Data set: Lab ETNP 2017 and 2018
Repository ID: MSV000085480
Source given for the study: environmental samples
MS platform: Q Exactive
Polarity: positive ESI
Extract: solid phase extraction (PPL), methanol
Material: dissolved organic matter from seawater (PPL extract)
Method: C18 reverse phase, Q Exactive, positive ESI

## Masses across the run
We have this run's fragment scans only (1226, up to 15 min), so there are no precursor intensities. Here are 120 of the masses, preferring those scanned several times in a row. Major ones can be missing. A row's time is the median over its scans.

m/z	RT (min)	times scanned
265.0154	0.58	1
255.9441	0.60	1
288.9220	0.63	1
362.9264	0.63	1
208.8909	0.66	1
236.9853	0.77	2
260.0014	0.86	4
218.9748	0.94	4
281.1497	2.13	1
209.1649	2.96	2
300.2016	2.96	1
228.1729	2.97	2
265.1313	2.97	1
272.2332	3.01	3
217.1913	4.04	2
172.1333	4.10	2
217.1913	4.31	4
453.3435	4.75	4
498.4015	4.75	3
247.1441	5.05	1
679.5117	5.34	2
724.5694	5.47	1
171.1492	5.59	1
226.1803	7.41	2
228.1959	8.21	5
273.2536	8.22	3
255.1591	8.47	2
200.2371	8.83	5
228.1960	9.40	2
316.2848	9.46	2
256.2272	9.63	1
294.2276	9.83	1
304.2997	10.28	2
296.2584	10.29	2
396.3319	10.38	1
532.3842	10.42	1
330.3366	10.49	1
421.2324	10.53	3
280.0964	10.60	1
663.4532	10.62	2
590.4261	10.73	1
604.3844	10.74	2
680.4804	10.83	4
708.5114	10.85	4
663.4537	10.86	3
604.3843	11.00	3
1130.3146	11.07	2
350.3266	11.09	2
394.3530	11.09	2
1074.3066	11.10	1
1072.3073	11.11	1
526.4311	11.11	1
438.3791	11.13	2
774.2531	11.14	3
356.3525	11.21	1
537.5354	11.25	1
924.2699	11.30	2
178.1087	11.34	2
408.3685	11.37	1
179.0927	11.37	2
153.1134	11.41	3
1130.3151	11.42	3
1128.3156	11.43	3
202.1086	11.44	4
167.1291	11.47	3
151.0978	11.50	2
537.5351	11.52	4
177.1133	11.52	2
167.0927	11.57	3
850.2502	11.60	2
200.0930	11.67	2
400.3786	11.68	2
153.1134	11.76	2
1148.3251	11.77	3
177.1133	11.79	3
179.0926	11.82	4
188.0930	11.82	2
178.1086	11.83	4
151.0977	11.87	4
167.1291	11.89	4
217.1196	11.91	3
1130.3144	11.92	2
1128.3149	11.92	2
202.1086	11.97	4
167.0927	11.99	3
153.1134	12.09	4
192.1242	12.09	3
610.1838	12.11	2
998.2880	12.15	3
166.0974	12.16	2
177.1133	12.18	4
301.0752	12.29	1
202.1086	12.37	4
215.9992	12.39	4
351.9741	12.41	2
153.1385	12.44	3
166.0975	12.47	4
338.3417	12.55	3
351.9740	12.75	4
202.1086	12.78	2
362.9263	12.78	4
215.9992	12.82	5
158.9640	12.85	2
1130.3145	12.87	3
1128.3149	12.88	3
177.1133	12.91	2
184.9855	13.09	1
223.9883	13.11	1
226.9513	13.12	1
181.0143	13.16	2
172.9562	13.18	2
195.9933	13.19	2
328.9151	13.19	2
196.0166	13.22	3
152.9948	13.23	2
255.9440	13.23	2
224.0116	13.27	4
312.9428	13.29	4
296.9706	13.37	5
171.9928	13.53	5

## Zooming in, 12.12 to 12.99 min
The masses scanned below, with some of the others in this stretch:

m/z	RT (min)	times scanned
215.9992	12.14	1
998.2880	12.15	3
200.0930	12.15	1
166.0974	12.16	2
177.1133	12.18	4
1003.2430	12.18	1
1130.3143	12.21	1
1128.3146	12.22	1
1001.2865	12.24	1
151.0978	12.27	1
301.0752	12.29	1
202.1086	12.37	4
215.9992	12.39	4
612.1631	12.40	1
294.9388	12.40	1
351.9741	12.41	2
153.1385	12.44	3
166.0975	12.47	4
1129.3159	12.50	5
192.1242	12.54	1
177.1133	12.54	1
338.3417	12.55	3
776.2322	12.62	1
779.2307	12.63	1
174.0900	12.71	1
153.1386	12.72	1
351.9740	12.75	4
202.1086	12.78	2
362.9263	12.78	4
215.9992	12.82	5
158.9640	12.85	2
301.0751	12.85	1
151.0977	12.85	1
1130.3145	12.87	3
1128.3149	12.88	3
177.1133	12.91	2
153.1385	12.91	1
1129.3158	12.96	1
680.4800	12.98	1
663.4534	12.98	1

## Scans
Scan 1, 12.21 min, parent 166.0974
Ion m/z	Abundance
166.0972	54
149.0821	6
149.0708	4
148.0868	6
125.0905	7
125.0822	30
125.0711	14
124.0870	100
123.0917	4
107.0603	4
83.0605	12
C8H12N3O+; most likely C8H11N3O as [M+H]+. No structure assigned. (p = 0.89).
Peak formulas, by exact mass:
- 166.0972 = C8H12N3O+ precursor
- 149.0708 = C8H9N2O+ (NH3 lost)
- 148.0868 = C8H10N3+ (H2O lost)
- 125.0711 = C6H9N2O+ (C2H3N lost)
- 124.0870 = C6H10N3+ (C2H2O lost)
- 83.0605 = C4H7N2+ (C4H5NO lost)
Chance of each structure for C8H11N3O [M+H]+:
- N-(2,5-dimethylpyrimidin-4-yl)acetamide, CC(=O)Nc1nc(C)ncc1C (in silico) (0.09)
- CC(=O)Nc1cnc(C)nc1C (in silico) (0.04)
- CC(=O)Nc1nc(C)cnc1C (in silico) (0.04)
- not listed (0.83)

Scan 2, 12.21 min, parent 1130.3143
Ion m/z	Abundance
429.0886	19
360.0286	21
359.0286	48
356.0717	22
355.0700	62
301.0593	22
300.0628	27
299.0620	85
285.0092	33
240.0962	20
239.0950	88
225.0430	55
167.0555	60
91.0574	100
Reads as siloxane background ion. (p = 0.95)

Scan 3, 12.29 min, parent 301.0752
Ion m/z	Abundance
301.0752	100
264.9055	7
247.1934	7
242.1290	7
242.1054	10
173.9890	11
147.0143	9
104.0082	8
[M+H]+ of C14H12N4O2S; best candidate, uncertain: Sulfaquinoxaline, Nc1ccc(S(=O)(=O)Nc2cnc3ccccc3n2)cc1.

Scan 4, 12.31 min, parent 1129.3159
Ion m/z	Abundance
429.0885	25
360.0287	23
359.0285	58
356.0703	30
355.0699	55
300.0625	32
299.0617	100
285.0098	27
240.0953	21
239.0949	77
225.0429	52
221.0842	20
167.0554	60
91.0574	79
Reads as siloxane background ion. (p = 0.95)

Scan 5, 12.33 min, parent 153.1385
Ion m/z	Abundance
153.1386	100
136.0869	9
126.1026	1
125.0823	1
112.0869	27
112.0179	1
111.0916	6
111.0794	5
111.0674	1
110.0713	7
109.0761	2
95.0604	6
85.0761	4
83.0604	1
Tentative composition C9H17N2+. This spectrum alone may not be enough to confirm it.

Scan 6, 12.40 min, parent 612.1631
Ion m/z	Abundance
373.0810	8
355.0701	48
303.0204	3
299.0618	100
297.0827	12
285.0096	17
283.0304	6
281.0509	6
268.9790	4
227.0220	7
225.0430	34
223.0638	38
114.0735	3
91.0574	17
Reads as siloxane background ion. (p = 0.95)

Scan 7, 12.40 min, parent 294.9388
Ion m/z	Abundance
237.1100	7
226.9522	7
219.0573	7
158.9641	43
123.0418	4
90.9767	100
Reads as salt cluster ion. (p = 0.80)

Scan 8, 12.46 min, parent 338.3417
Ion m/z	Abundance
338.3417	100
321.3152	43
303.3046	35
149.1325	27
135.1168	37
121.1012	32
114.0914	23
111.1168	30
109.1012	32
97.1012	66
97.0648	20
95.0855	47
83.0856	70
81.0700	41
C22H44NO+; most likely C22H43NO as [M+H]+. No structure assigned. (p = 0.98). Likely class: Fatty Acyls.
Peak formulas, by exact mass:
- 338.3417 = C22H44NO+ precursor
- 321.3152 = C22H41O+ (NH3 lost)
- 303.3046 = C22H39+ (H2O + NH3 lost)
- 149.1325 = C11H17+
- 135.1168 = C10H15+
- 121.1012 = C9H13+
- 114.0914 = C6H12NO+
- 111.1168 = C8H15+
- 109.1012 = C8H13+
- 97.1012 = C7H13+
- 97.0648 = C6H9O+
- 95.0855 = C7H11+
- 83.0856 = C6H11+
- 81.0700 = C6H9+

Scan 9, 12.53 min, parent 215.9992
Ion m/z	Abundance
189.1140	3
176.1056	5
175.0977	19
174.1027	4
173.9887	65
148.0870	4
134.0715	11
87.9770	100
Mass differences fit C2H2O to 173.9887. No formula scored well. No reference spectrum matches.

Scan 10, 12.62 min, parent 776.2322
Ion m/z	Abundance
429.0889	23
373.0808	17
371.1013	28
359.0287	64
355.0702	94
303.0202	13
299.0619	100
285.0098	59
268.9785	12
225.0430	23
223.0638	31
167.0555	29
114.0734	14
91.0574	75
Reads as siloxane background ion. (p = 0.95)

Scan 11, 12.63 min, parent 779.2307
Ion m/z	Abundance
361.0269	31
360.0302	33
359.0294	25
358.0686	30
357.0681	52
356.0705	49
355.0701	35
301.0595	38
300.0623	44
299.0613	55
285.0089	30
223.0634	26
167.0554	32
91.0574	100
No formula scored well. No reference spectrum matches.

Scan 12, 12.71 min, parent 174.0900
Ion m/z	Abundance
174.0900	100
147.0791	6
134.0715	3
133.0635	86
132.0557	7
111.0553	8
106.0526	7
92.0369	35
Small ions: 132.0557 C7H6N3+. No formula scored well. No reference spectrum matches.

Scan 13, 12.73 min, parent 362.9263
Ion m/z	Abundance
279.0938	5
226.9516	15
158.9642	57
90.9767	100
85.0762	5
Reads as salt cluster ion. (p = 0.80)

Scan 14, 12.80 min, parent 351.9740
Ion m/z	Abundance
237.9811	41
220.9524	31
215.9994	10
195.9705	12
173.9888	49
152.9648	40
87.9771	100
Reads as inorganic or metal-containing ion. (p = 0.80)

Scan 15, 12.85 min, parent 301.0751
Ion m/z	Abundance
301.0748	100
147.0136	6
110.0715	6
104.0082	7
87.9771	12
Tentative composition C14H13N4O2S+. A better scan would help confirm this.

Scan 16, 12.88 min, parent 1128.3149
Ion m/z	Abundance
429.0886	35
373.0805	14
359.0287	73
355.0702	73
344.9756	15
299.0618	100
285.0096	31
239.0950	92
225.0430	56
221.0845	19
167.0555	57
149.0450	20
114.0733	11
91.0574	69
Reads as siloxane background ion. (p = 0.95)

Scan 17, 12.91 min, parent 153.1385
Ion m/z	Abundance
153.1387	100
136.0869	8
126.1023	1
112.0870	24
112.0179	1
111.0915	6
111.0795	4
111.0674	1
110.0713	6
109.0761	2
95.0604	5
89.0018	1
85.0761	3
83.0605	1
Tentative composition C9H17N2+. This spectrum alone may not be enough to confirm it.

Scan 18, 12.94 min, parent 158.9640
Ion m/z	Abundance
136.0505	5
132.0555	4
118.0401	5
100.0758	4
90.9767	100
Reads as salt cluster ion. A better scan would help confirm this. (p = 0.78)

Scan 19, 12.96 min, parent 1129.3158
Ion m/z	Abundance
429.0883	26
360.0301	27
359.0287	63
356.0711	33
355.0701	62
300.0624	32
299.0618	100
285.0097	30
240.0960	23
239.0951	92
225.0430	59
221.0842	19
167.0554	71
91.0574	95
Reads as siloxane background ion. (p = 0.95)

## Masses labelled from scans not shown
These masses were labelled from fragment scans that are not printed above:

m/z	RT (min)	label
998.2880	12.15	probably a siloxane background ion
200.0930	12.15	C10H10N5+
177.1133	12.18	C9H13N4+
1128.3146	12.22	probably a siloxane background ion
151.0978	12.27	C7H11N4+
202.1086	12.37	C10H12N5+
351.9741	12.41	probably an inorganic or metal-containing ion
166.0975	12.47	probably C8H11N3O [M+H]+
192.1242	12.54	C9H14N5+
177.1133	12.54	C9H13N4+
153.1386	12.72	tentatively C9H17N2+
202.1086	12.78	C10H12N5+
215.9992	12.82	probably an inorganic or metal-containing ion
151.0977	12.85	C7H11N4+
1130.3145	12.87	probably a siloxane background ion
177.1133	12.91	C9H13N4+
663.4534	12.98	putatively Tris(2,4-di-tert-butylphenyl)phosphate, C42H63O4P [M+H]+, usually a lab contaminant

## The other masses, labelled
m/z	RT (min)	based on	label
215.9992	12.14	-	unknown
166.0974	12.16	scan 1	probably C8H11N3O [M+H]+
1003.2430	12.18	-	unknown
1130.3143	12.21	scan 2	probably a siloxane background ion
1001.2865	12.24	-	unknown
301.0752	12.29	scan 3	tentatively Sulfaquinoxaline, C14H12N4O2S [M+H]+, often an added standard
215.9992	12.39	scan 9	unknown
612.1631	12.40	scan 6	probably a siloxane background ion
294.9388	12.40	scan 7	probably a salt cluster ion
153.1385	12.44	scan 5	tentatively C9H17N2+
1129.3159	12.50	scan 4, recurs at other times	probably a siloxane background ion (perhaps background, or a peak's tail)
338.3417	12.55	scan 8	probably C22H43NO [M+H]+
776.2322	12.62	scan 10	probably a siloxane background ion
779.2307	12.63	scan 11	unknown
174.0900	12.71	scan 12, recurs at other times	unknown (perhaps background, or a peak's tail)
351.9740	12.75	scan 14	probably an inorganic or metal-containing ion
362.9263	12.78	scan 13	probably a salt cluster ion
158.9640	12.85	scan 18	probably a salt cluster ion
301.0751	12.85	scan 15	tentatively C14H13N4O2S+
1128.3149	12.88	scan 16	probably a siloxane background ion
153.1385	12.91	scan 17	tentatively C9H17N2+
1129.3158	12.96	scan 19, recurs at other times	probably a siloxane background ion (perhaps background, or a peak's tail)
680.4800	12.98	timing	probably [M+NH4]+ of the molecule that gives 663.4534 (putatively Tris(2,4-di-tert-butylphenyl)phosphate), usually a lab contaminant

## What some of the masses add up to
- At 12.98 min, 2 masses probably come from one molecule, putatively Tris(2,4-di-tert-butylphenyl)phosphate (C42H63O4P), usually a lab contaminant: 663.4534 [M+H]+ and 680.4800 [M+NH4]+.